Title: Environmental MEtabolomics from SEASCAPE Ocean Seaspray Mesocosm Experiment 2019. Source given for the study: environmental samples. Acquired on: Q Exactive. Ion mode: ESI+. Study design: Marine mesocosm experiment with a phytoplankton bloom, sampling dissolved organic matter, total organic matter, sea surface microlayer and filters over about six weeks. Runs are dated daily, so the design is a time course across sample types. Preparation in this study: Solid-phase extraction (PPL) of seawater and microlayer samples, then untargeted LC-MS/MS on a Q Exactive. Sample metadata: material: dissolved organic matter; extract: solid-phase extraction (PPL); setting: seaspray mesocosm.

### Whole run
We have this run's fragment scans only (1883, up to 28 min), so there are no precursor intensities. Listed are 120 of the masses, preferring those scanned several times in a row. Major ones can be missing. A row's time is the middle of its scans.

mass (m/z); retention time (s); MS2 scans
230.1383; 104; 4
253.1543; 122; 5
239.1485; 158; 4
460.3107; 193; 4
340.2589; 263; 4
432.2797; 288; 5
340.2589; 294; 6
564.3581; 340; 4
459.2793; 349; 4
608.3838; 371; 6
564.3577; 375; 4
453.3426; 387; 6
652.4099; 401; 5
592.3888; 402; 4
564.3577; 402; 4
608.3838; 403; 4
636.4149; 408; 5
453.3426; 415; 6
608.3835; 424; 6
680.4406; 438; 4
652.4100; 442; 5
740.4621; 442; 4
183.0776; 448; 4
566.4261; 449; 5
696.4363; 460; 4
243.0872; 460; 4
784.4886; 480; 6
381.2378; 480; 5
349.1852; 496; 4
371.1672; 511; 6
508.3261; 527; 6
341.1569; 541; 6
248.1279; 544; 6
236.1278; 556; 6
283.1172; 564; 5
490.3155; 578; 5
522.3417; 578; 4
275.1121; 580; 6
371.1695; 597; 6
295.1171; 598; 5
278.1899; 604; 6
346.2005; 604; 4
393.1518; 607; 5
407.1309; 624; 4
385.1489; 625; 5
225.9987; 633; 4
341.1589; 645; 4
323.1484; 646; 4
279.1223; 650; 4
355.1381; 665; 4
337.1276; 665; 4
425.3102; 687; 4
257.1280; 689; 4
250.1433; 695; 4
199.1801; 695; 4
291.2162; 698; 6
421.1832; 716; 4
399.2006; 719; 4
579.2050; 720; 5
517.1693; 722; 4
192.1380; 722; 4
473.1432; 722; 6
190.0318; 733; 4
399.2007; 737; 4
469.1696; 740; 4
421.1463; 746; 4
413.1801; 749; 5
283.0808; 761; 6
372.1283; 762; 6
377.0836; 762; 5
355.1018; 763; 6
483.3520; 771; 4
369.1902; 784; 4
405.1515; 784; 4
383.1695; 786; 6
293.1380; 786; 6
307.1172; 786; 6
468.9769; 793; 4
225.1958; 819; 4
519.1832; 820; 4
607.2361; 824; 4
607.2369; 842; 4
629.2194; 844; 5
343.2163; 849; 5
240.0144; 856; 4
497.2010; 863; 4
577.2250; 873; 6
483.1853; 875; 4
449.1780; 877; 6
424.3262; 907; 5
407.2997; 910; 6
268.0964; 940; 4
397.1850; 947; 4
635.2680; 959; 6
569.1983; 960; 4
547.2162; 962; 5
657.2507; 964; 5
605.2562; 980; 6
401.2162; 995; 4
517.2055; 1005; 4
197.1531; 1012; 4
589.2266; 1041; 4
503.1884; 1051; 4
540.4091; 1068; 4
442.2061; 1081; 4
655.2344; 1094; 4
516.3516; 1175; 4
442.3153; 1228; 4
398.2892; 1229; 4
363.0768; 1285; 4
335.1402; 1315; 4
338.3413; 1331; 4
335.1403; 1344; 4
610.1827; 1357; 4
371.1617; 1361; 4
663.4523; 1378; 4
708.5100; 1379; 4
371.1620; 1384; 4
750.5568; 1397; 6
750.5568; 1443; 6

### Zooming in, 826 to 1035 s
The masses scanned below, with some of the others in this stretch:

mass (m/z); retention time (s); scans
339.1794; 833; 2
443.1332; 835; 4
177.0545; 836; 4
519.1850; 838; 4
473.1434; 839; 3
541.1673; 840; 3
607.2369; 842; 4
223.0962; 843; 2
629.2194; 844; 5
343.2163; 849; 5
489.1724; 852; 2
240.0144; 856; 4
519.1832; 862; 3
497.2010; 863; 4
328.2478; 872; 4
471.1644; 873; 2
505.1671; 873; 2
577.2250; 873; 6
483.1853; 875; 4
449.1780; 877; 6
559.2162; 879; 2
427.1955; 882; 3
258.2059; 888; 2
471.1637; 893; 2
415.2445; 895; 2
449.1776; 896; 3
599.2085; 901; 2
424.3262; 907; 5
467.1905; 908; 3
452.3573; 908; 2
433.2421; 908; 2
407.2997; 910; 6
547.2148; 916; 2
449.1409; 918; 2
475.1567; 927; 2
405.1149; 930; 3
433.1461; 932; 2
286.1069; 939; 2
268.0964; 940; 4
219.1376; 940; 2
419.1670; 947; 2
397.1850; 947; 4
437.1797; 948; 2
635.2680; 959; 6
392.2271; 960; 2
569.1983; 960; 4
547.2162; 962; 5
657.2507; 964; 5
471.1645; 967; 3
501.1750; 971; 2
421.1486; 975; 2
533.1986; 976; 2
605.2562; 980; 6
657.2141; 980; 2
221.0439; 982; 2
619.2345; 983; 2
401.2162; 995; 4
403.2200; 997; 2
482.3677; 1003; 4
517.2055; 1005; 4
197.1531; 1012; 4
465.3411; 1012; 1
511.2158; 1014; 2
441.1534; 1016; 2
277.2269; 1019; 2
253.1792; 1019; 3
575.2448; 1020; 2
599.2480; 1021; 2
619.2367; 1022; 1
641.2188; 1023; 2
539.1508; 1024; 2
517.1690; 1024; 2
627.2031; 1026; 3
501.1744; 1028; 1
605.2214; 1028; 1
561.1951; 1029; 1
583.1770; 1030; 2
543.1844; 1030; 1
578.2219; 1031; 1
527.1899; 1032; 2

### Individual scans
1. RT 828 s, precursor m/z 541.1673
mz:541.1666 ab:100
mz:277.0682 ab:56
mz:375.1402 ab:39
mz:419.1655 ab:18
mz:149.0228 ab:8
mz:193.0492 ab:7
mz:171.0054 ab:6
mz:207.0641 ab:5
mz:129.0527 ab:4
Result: C26H30NaO11+; most likely C26H30O11 as [M+Na]+. No structure assigned.
Peaks:
- 129.0527 = C4H10NaO3+
- 149.0228 = C8H5O3+
- 193.0492 = C10H9O4+
- 207.0641 = C11H11O4+
- 277.0682 = C12H14NaO6+
- 375.1402 = C18H24NaO7+
- 541.1666 = precursor

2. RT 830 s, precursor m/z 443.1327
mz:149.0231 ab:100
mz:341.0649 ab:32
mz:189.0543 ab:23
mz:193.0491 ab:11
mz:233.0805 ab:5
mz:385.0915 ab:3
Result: Best ion formula, uncertain: C23H23O9+.
Peaks:
- 149.0231 = C8H5O3+
- 189.0543 = C11H9O3+
- 193.0491 = C10H9O4+
- 233.0805 = C13H13O4+
- 341.0649 = C18H13O7+

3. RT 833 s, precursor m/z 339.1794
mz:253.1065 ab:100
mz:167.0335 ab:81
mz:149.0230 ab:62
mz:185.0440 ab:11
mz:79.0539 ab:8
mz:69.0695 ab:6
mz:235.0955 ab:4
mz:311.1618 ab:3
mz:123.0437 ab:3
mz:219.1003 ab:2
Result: C18H27O6+; most likely C18H26O6 as [M+H]+. No structure assigned. Class: Benzene and substituted derivatives.
Peaks:
- 69.0695 = C5H9+
- 79.0539 = C6H7+
- 149.0230 = C8H5O3+
- 167.0335 = C8H7O4+
- 185.0440 = C8H9O5+
- 253.1065 = C13H17O5+ loss of C5H10O
Chance of each structure for C18H26O6 [M+H]+:
- bis(3-hydroxy-2,2-dimethylpropyl) benzene-1,4-dicarboxylate, CC(C)(CO)COC(=O)c1ccc(C(=O)OCC(C)(C)CO)cc1 0.29
- bis(5-hydroxypentyl) benzene-1,4-dicarboxylate, O=C(OCCCCCO)c1ccc(C(=O)OCCCCCO)cc1 0.19
- other 0.52

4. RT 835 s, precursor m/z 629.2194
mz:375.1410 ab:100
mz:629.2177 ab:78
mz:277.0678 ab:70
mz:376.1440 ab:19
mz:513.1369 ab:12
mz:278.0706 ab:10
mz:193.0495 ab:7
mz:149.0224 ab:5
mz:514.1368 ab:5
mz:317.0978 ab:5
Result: C30H38NaO13+; most likely C30H38O13 as [M+Na]+. No structure assigned.
Peaks:
- 149.0224 = C8H5O3+
- 193.0495 = C10H9O4+
- 277.0678 = C12H14NaO6+
- 317.0978 = C15H18NaO6+
- 375.1410 = C18H24NaO7+
- 513.1369 = C24H26NaO11+
- 629.2177 = precursor

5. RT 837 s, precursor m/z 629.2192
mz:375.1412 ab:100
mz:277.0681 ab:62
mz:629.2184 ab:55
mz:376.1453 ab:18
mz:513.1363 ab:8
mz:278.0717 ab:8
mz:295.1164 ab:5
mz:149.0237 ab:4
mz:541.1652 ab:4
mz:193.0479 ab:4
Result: C30H38NaO13+; most likely C30H38O13 as [M+Na]+. No structure assigned.
Peaks:
- 149.0237 = C8H5O3+
- 277.0681 = C12H14NaO6+
- 295.1164 = C15H19O6+
- 375.1412 = C18H24NaO7+
- 513.1363 = C24H26NaO11+
- 629.2184 = precursor

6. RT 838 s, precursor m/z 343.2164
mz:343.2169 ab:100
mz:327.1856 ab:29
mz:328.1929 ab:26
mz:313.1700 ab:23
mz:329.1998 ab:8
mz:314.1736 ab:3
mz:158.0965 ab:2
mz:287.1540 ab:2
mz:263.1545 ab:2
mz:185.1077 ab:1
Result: Composition C24H27N2+; not identified further.
Peaks:
- 158.0965 = C11H12N+
- 263.1545 = C18H19N2+ loss of C6H8
- 287.1540 = C20H19N2+ loss of C4H8
- 313.1700 = C22H21N2+ loss of C2H6
- 327.1856 = C23H23N2+ loss of CH4
- 328.1929 = C23H24N2+•
- 329.1998 = C23H25N2+ loss of CH2
- 343.2169 = precursor

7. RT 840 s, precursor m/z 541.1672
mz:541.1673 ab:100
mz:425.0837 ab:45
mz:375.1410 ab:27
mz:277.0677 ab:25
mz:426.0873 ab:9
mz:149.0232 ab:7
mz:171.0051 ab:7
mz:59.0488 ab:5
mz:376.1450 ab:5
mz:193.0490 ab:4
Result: C26H30NaO11+; most likely C26H30O11 as [M+Na]+. No structure assigned. Class: Carboxylic acids and derivatives.
Peaks:
- 59.0488 = C3H7O+
- 149.0232 = C8H5O3+
- 193.0490 = C10H9O4+
- 277.0677 = C12H14NaO6+
- 375.1410 = C18H24NaO7+
- 425.0837 = C20H18NaO9+
- 541.1673 = precursor

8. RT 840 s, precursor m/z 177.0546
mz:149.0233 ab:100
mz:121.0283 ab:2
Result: Monoethyl phthalate, CCOC(=O)c1ccccc1C(=O)O; C10H10O4, [M+H-H2O]+. No standard was run.
Peaks:
- 149.0233 = C8H5O3+ loss of C2H4
Chance of each structure for C10H10O4 [M+H-H2O]+:
- Monoethyl phthalate, CCOC(=O)c1ccccc1C(=O)O 0.93
- other 0.07

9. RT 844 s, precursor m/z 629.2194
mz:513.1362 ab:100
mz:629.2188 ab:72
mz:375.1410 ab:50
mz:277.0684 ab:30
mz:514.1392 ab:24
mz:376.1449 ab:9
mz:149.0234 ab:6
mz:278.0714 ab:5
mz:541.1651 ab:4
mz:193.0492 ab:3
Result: C30H38NaO13+; most likely C30H38O13 as [M+Na]+. No structure assigned.
Peaks:
- 149.0234 = C8H5O3+
- 277.0684 = C12H14NaO6+
- 375.1410 = C18H24NaO7+
- 513.1362 = C24H26NaO11+
- 629.2188 = precursor

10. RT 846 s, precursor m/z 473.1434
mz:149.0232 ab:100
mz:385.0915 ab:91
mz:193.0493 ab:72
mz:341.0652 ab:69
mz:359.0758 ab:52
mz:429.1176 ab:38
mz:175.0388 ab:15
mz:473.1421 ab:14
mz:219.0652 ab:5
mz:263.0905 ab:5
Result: Composition C24H25O10+; not identified further. Class: Carboxylic acids and derivatives.
Peaks:
- 149.0232 = C8H5O3+
- 175.0388 = C10H7O3+
- 193.0493 = C10H9O4+
- 219.0652 = C12H11O4+
- 263.0905 = C14H15O5+
- 341.0652 = C18H13O7+
- 359.0758 = C18H15O8+
- 385.0915 = C20H17O8+ loss of C4H8O2
- 429.1176 = C22H21O9+ loss of C2H4O
- 473.1421 = precursor

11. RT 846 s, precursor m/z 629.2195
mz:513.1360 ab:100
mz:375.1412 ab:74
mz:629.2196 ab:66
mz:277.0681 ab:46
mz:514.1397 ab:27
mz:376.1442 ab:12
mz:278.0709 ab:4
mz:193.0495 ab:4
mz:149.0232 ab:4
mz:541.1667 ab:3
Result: C30H38NaO13+; most likely C30H38O13 as [M+Na]+. No structure assigned.
Peaks:
- 277.0681 = C12H14NaO6+
- 375.1412 = C18H24NaO7+
- 513.1360 = C24H26NaO11+
- 629.2196 = precursor

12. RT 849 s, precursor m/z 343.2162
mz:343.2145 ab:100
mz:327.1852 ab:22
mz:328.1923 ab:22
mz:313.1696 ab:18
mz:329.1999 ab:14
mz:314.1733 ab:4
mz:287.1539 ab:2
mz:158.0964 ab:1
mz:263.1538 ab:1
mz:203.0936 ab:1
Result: Composition C24H27N2+; not identified further.
Peaks:
- 158.0964 = C11H12N+
- 263.1538 = C18H19N2+ loss of C6H8
- 287.1539 = C20H19N2+ loss of C4H8
- 313.1696 = C22H21N2+ loss of C2H6
- 327.1852 = C23H23N2+ loss of CH4
- 328.1923 = C23H24N2+•
- 329.1999 = C23H25N2+ loss of CH2
- 343.2145 = precursor

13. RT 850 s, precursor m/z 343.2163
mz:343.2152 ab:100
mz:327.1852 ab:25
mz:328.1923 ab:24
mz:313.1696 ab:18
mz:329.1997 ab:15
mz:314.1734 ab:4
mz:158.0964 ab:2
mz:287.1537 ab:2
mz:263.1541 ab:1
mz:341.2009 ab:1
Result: Composition C24H27N2+; not identified further.
Peaks:
- 158.0964 = C11H12N+
- 263.1541 = C18H19N2+ loss of C6H8
- 287.1537 = C20H19N2+ loss of C4H8
- 313.1696 = C22H21N2+ loss of C2H6
- 327.1852 = C23H23N2+ loss of CH4
- 328.1923 = C23H24N2+•
- 329.1997 = C23H25N2+ loss of CH2
- 343.2152 = precursor

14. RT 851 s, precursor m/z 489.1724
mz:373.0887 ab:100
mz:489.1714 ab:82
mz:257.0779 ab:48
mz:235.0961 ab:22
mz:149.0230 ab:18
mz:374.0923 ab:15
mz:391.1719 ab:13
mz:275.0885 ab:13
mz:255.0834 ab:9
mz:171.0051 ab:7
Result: C23H30NaO10+; most likely C23H30O10 as [M+Na]+. No structure assigned.
Peaks:
- 149.0230 = C8H5O3+
- 235.0961 = C13H15O4+
- 255.0834 = C10H16NaO6+
- 257.0779 = C13H14NaO4+
- 275.0885 = C13H16NaO5+
- 373.0887 = C17H18NaO8+
- 391.1719 = C19H28NaO7+ loss of C4H2O3
- 489.1714 = precursor

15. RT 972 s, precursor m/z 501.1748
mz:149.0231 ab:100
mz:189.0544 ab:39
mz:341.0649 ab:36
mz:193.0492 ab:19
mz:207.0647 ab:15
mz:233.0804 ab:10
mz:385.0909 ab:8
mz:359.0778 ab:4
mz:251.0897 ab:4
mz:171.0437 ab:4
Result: C26H29O10+; most likely C26H28O10 as [M+H]+. No structure assigned.
Peaks:
- 149.0231 = C8H5O3+
- 189.0544 = C11H9O3+
- 193.0492 = C10H9O4+
- 207.0647 = C11H11O4+
- 233.0804 = C13H13O4+
- 251.0897 = C13H15O5+
- 341.0649 = C18H13O7+
- 385.0909 = C20H17O8+

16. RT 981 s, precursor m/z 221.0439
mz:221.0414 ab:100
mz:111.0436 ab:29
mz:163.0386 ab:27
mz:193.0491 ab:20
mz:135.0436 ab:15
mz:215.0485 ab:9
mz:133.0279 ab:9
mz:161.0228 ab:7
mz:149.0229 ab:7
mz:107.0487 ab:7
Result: Precursor loses CO to 193.0491, C2H4O2 to 161.0228, C3H2O3 to 135.0436. Tentative formulas, best first: C11H9O5+ 0.80. Assuming C11H9O5+: assigned ions: 193.0491 C10H9O4+, 163.0386 C9H7O3+, 161.0228 C9H5O3+, 149.0229 C8H5O3+, 135.0436 C8H7O2+, 133.0279 C8H5O2+, 107.0487 C7H7O+. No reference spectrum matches.

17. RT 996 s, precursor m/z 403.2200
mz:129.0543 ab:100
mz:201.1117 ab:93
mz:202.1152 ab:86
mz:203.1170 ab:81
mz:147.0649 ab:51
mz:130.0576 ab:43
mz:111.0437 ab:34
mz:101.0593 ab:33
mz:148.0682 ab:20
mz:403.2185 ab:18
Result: Reads as magnesium adduct ion (MgC16H35N4O4S+).

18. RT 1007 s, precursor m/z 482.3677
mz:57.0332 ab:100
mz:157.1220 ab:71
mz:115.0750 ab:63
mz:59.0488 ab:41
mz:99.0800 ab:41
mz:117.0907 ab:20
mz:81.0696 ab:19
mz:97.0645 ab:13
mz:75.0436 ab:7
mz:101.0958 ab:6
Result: C24H52NO8+; most likely C24H48O8 as [M+NH4]+. No structure assigned. Class: Organooxygen compounds.
Peaks:
- 57.0332 = C3H5O+
- 59.0488 = C3H7O+
- 75.0436 = C3H7O2+
- 81.0696 = C6H9+
- 97.0645 = C6H9O+
- 99.0800 = C6H11O+
- 101.0958 = C6H13O+
- 115.0750 = C6H11O2+
- 117.0907 = C6H13O2+
- 157.1220 = C9H17O2+
Chance of each structure for C24H48O8 [M+NH4]+:
- C=CCOCC(C)OCC(C)OCC(C)OCC(C)OCC(C)OCC(C)OCC(C)O (in silico) 0.22
- other 0.78

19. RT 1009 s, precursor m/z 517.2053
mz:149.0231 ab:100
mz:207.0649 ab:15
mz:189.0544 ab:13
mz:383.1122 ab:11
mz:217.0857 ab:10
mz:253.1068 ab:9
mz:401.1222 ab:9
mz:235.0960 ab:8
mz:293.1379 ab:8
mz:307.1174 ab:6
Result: C27H33O10+; most likely C27H32O10 as [M+H]+. No structure assigned.
Peaks:
- 149.0231 = C8H5O3+
- 189.0544 = C11H9O3+
- 207.0649 = C11H11O4+
- 217.0857 = C13H13O3+
- 235.0960 = C13H15O4+
- 253.1068 = C13H17O5+
- 293.1379 = C16H21O5+
- 307.1174 = C16H19O6+
- 383.1122 = C21H19O7+
- 401.1222 = C21H21O8+

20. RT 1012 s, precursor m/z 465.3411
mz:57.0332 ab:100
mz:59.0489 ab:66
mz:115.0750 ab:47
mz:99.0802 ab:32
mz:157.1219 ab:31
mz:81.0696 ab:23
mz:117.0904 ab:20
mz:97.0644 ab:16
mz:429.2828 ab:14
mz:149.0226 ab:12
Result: C24H49O8+; most likely C24H48O8 as [M+H]+. No structure assigned.
Peaks:
- 57.0332 = C3H5O+
- 59.0489 = C3H7O+
- 81.0696 = C6H9+
- 97.0644 = C6H9O+
- 99.0802 = C6H11O+
- 115.0750 = C6H11O2+
- 117.0904 = C6H13O2+
- 149.0226 = C8H5O3+
- 157.1219 = C9H17O2+
Chance of each structure:
- C=CCOCC(C)OCC(C)OCC(C)OCC(C)OCC(C)OCC(C)OCC(C)O as [M+H]+ (in silico) 0.12
- PPG (8), CC(O)COC(C)COC(C)COC(C)COC(C)COC(C)COC(C)COC(C)CO as [M+H-H2O]+ 0.10
- C=CCOCC(C)OCC(C)OCC(C)O as [2M+H]+ 0.04
- 2-[2-(2-prop-2-enoxypropoxy)propoxy]propan-1-ol, C=CCOC(C)COC(C)COC(C)CO as [2M+H]+ 0.04
- other 0.70

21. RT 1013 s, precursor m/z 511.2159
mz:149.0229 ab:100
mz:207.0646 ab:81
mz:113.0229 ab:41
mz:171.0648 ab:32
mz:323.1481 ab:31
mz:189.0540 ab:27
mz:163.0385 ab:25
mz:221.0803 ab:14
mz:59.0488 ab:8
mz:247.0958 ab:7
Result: C25H35O11+; most likely C25H34O11 as [M+H]+. No structure assigned. Another ion of the same compound would help confirm this.
Peaks:
- 59.0488 = C3H7O+
- 113.0229 = C5H5O3+
- 149.0229 = C8H5O3+
- 163.0385 = C9H7O3+
- 171.0648 = C8H11O4+
- 189.0540 = C11H9O3+
- 207.0646 = C11H11O4+
- 221.0803 = C12H13O4+
- 247.0958 = C14H15O4+
- 323.1481 = C17H23O6+

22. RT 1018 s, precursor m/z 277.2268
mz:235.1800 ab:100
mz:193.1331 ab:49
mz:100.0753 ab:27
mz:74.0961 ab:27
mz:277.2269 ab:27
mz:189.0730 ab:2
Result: [M+H]+ of C17H28N2O; best candidate, uncertain: 3-[2,6-di(propan-2-yl)phenyl]-1,1-diethylurea, CCN(CC)C(=O)Nc1c(C(C)C)cccc1C(C)C. Class: Benzene and substituted derivatives.
Peaks:
- 74.0961 = C4H12N+
- 100.0753 = C5H10NO+
- 193.1331 = C11H17N2O+ loss of C6H12
- 235.1800 = C14H23N2O+ loss of C3H6
- 277.2269 = precursor
Chance of each structure for C17H28N2O [M+H]+:
- 3-[2,6-di(propan-2-yl)phenyl]-1,1-diethylurea, CCN(CC)C(=O)Nc1c(C(C)C)cccc1C(C)C 0.66
- other 0.34

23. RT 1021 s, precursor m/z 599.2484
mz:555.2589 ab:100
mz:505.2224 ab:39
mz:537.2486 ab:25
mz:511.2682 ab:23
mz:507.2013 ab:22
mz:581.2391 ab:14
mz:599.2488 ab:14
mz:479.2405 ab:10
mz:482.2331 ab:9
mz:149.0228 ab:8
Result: C33H35N4O7+; most likely C33H34N4O7 as [M+H]+. No structure assigned. Class: Tetrapyrroles and derivatives.
Peaks:
- 149.0228 = C8H5O3+
- 507.2013 = C30H27N4O4+ loss of C3H8O3
- 511.2682 = C31H35N4O3+ loss of C2O4
- 537.2486 = C32H33N4O4+ loss of CH2O3
- 555.2589 = C32H35N4O5+ loss of CO2
- 581.2391 = C33H33N4O6+ loss of H2O
- 599.2488 = precursor

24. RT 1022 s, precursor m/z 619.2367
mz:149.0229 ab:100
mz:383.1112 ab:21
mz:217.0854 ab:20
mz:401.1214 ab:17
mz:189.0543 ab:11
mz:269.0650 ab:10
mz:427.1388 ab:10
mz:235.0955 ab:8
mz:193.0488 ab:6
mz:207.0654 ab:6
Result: Best ion formula, uncertain: C31H39O13+.
Peaks:
- 149.0229 = C8H5O3+
- 189.0543 = C11H9O3+
- 193.0488 = C10H9O4+
- 207.0654 = C11H11O4+
- 217.0854 = C13H13O3+
- 235.0955 = C13H15O4+
- 269.0650 = C12H13O7+
- 383.1112 = C21H19O7+
- 401.1214 = C21H21O8+
- 427.1388 = C23H23O8+

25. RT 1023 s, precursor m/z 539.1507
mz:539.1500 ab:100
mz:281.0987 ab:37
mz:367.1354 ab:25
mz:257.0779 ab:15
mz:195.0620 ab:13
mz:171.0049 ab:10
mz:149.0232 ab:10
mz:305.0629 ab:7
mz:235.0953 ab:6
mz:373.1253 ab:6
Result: C26H28NaO11+; most likely C26H28O11 as [M+Na]+. No structure assigned.
Peaks:
- 149.0232 = C8H5O3+
- 195.0620 = C8H12NaO4+
- 235.0953 = C13H15O4+
- 257.0779 = C13H14NaO4+
- 281.0987 = C12H18NaO6+
- 305.0629 = C13H14NaO7+
- 373.1253 = C18H22NaO7+
- 539.1500 = precursor
Chance of each structure for C26H28O11 [M+Na]+:
- O=C1OCCOCCOCCOC(=O)c2ccccc2C(=O)OCCOCCOC(=O)c2ccccc21 (in silico) 0.10
- other 0.90

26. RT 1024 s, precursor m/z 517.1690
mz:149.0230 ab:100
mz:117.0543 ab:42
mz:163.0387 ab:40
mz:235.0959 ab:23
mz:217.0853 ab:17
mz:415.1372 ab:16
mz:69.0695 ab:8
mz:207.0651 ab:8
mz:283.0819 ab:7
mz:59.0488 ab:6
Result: Elutes with scan 25, and the two masses fit one molecule, C26H28O11, as [M+Na]+ there and [M+H]+ here. The ion is then C26H29O11+.
Peaks:
- 59.0488 = C3H7O+
- 69.0695 = C5H9+
- 117.0543 = C5H9O3+
- 149.0230 = C8H5O3+
- 163.0387 = C9H7O3+
- 207.0651 = C11H11O4+
- 217.0853 = C13H13O3+
- 235.0959 = C13H15O4+
- 415.1372 = C22H23O8+

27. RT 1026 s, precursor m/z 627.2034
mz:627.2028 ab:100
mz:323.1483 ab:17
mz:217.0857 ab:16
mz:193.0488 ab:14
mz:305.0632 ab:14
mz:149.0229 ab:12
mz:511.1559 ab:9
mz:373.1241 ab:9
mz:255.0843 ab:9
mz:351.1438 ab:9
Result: C30H36NaO13+; most likely C30H36O13 as [M+Na]+. No structure assigned.
Peaks:
- 149.0229 = C8H5O3+
- 193.0488 = C10H9O4+
- 217.0857 = C13H13O3+
- 305.0632 = C13H14NaO7+
- 323.1483 = C17H23O6+
- 351.1438 = C18H23O7+
- 373.1241 = C18H22NaO7+
- 511.1559 = C25H28NaO10+
- 627.2028 = precursor

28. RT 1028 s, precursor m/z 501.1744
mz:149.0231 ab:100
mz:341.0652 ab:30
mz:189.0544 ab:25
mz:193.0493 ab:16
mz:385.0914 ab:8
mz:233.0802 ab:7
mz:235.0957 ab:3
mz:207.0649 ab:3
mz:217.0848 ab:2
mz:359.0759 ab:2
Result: C26H29O10+; most likely C26H28O10 as [M+H]+. No structure assigned.
Peaks:
- 149.0231 = C8H5O3+
- 189.0544 = C11H9O3+
- 193.0493 = C10H9O4+
- 233.0802 = C13H13O4+
- 341.0652 = C18H13O7+
- 385.0914 = C20H17O8+

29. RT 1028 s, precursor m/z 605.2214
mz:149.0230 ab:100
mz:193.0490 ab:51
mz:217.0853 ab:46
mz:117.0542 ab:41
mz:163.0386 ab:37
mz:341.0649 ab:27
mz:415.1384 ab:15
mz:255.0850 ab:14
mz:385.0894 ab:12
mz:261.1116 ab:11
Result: Elutes with scan 27, and together they fit one molecule, C30H36O13, as [M+Na]+ there and [M+H]+ here. That would make the ion C30H37O13+.
Peaks:
- 117.0542 = C5H9O3+
- 149.0230 = C8H5O3+
- 163.0386 = C9H7O3+
- 193.0490 = C10H9O4+
- 217.0853 = C13H13O3+
- 255.0850 = C12H15O6+
- 261.1116 = C15H17O4+
- 341.0649 = C18H13O7+
- 415.1384 = C22H23O8+

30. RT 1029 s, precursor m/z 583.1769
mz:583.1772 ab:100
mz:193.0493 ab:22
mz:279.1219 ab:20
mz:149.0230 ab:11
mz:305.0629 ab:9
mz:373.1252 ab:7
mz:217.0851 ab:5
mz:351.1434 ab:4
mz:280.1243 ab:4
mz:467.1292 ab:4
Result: C28H32NaO12+; most likely C28H32O12 as [M+Na]+. No structure assigned.
Peaks:
- 149.0230 = C8H5O3+
- 193.0493 = C10H9O4+
- 217.0851 = C13H13O3+
- 279.1219 = C15H19O5+
- 305.0629 = C13H14NaO7+
- 351.1434 = C18H23O7+
- 373.1252 = C18H22NaO7+
- 467.1292 = C23H24NaO9+
- 583.1772 = precursor

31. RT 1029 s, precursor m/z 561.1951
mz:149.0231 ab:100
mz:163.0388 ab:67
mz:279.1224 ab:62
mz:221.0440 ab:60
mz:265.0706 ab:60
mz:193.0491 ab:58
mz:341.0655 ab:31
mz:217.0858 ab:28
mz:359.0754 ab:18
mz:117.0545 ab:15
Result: Elutes with scan 30, and the two masses fit one molecule, C28H32O12, as [M+Na]+ there and [M+H]+ here. So this ion is probably C28H33O12+.
Peaks:
- 117.0545 = C5H9O3+
- 149.0231 = C8H5O3+
- 163.0388 = C9H7O3+
- 193.0491 = C10H9O4+
- 217.0858 = C13H13O3+
- 221.0440 = C11H9O5+
- 265.0706 = C13H13O6+
- 279.1224 = C15H19O5+
- 341.0655 = C18H13O7+
- 359.0754 = C18H15O8+

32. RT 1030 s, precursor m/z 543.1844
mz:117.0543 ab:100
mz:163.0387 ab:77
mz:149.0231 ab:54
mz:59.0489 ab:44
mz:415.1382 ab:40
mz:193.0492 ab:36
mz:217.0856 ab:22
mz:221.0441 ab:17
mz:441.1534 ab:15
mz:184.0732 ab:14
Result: Best ion formula, uncertain: C28H31O11+. A better scan would help confirm this.
Peaks:
- 59.0489 = C3H7O+
- 117.0543 = C5H9O3+
- 149.0231 = C8H5O3+
- 163.0387 = C9H7O3+
- 193.0492 = C10H9O4+
- 217.0856 = C13H13O3+
- 221.0441 = C11H9O5+
- 415.1382 = C22H23O8+
- 441.1534 = C24H25O8+

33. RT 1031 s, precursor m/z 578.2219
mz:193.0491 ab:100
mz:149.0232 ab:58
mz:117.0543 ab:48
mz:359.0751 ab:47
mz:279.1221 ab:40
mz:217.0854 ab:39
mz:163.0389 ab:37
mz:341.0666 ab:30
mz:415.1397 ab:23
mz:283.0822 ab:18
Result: Elutes with scan 30, and the two masses fit one molecule, C28H32O12, as [M+Na]+ there and [M+NH4]+ here. That would make the ion C28H36NO12+.
Peaks:
- 117.0543 = C5H9O3+
- 149.0232 = C8H5O3+
- 163.0389 = C9H7O3+
- 193.0491 = C10H9O4+
- 217.0854 = C13H13O3+
- 279.1221 = C15H19O5+
- 283.0822 = C16H13NO4+•
- 359.0751 = C18H15O8+
- 415.1397 = C25H21NO5+•

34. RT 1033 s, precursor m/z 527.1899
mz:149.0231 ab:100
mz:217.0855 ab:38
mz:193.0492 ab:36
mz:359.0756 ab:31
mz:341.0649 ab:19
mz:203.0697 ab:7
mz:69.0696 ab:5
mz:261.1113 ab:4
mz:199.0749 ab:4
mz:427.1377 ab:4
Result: Best ion formula, uncertain: C28H31O10+.
Peaks:
- 69.0696 = C5H9+
- 149.0231 = C8H5O3+
- 193.0492 = C10H9O4+
- 203.0697 = C12H11O3+
- 217.0855 = C13H13O3+
- 261.1113 = C15H17O4+
- 341.0649 = C18H13O7+
- 359.0756 = C18H15O8+

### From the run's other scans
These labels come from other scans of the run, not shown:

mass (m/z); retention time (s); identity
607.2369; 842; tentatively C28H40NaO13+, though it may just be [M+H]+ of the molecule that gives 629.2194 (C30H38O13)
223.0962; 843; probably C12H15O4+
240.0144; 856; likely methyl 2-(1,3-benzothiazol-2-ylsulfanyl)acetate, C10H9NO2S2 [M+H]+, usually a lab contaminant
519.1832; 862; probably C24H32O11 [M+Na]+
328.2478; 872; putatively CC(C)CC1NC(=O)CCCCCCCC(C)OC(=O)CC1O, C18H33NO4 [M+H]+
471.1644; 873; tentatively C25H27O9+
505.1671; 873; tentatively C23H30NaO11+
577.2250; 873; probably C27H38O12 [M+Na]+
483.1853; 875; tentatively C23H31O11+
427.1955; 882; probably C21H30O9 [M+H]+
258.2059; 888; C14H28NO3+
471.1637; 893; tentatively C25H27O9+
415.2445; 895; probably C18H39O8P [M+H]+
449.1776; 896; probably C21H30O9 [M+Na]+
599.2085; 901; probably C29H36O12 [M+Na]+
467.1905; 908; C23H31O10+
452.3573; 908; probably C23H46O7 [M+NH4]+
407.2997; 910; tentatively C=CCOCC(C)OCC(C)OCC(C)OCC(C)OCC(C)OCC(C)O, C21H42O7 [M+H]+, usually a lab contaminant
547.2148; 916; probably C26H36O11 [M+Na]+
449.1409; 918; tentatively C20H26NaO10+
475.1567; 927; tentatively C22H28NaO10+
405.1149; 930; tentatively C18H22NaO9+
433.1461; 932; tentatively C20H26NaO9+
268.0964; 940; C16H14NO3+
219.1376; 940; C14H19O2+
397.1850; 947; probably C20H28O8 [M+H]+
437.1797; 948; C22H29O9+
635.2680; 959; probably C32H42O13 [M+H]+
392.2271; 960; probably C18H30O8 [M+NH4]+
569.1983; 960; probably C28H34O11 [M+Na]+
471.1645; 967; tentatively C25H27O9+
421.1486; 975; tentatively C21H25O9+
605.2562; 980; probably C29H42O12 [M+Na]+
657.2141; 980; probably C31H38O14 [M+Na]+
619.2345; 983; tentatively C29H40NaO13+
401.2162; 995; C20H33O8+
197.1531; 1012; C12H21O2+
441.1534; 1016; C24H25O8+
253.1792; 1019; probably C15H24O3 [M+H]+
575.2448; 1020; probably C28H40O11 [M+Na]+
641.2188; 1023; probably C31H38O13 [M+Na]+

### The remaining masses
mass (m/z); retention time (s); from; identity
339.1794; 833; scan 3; probably C18H26O6 [M+H]+
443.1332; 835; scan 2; tentatively C23H23O9+
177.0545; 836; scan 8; Monoethyl phthalate, C10H10O4 [M+H-H2O]+, usually a lab contaminant
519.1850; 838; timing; probably [M+H]+ of the molecule that gives 541.1673 (C26H30O11)
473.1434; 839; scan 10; C24H25O10+
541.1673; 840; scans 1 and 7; probably C26H30O11 [M+Na]+
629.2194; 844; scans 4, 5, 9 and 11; probably C30H38O13 [M+Na]+
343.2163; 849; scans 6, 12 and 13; C24H27N2+
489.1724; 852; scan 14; probably C23H30O10 [M+Na]+
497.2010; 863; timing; probably [M+H]+ of the molecule that gives 519.1832 (C24H32O11)
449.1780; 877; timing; probably [M+Na]+ of the molecule that gives 427.1955 (C21H30O9)
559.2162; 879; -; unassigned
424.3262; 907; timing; probably [M+NH4]+ of the molecule that gives 407.2997 (tentatively C=CCOCC(C)OCC(C)OCC(C)OCC(C)OCC(C)OCC(C)O), usually a lab contaminant
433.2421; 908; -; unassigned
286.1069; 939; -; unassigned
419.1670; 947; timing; probably [M+Na]+ of the molecule that gives 397.1850 (C20H28O8)
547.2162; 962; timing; probably [M+H]+ of the molecule that gives 569.1983 (C28H34O11)
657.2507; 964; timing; probably [M+Na]+ of the molecule that gives 635.2680 (C32H42O13)
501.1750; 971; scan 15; probably C26H28O10 [M+H]+
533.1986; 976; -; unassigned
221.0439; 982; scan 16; unassigned
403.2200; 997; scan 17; probably a magnesium adduct ion
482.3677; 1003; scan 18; probably C24H48O8 [M+NH4]+
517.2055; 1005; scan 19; probably C27H32O10 [M+H]+
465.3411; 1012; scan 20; probably C24H48O8 [M+H]+
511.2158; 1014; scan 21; probably C25H34O11 [M+H]+
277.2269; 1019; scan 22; tentatively 3-[2,6-di(propan-2-yl)phenyl]-1,1-diethylurea, C17H28N2O [M+H]+
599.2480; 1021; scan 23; probably C33H34N4O7 [M+H]+
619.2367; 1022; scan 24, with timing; probably [M+H]+ of the molecule that gives 641.2188 (C31H38O13)
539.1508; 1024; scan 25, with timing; probably [M+Na]+ of the molecule that gives 517.1690 (C26H28O11)
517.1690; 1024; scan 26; probably C26H28O11 [M+H]+
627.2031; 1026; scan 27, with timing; probably [M+Na]+ of the molecule that gives 605.2214 (C30H36O13)
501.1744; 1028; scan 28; probably C26H28O10 [M+H]+
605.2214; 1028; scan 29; probably C30H36O13 [M+H]+
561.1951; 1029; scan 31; probably C28H32O12 [M+H]+
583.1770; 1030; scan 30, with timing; probably [M+Na]+ of the molecule that gives 561.1951 (C28H32O12)
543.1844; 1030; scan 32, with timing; probably [M+H-H2O]+ of the molecule that gives 561.1951 (C28H32O12)
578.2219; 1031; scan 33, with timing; probably [M+NH4]+ of the molecule that gives 561.1951 (C28H32O12)
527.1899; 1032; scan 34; tentatively C28H31O10+

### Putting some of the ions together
- At 840 s, 2 masses probably come from one molecule, C26H30O11: 541.1673 [M+Na]+ and 519.1850 [M+H]+.
- At 862 s, 2 masses probably come from one molecule, C24H32O11: 519.1832 [M+Na]+ and 497.2010 [M+H]+.
- At 882 s, 2 masses probably come from one molecule, C21H30O9: 427.1955 [M+H]+ and 449.1780 [M+Na]+.
- At 910 s, 2 masses probably come from one molecule, tentatively C=CCOCC(C)OCC(C)OCC(C)OCC(C)OCC(C)OCC(C)O (C21H42O7), usually a lab contaminant: 407.2997 [M+H]+ and 424.3262 [M+NH4]+.
- At 947 s, 2 masses probably come from one molecule, C20H28O8: 397.1850 [M+H]+ and 419.1670 [M+Na]+.
- At 959 s, 2 masses probably come from one molecule, C32H42O13: 635.2680 [M+H]+ and 657.2507 [M+Na]+.
- At 960 s, 2 masses probably come from one molecule, C28H34O11: 569.1983 [M+Na]+ and 547.2162 [M+H]+.
- At 1023 s, 2 masses probably come from one molecule, C31H38O13: 641.2188 [M+Na]+ and 619.2367 [M+H]+.
- At 1024 s, 2 masses probably come from one molecule, C26H28O11: 517.1690 [M+H]+ and 539.1508 [M+Na]+.
- At 1028 s, 2 masses probably come from one molecule, C30H36O13: 605.2214 [M+H]+ and 627.2031 [M+Na]+.
- At 1029 s, 4 masses probably come from one molecule, C28H32O12: 561.1951 [M+H]+, 583.1770 [M+Na]+, 578.2219 [M+NH4]+ and 543.1844 [M+H-H2O]+.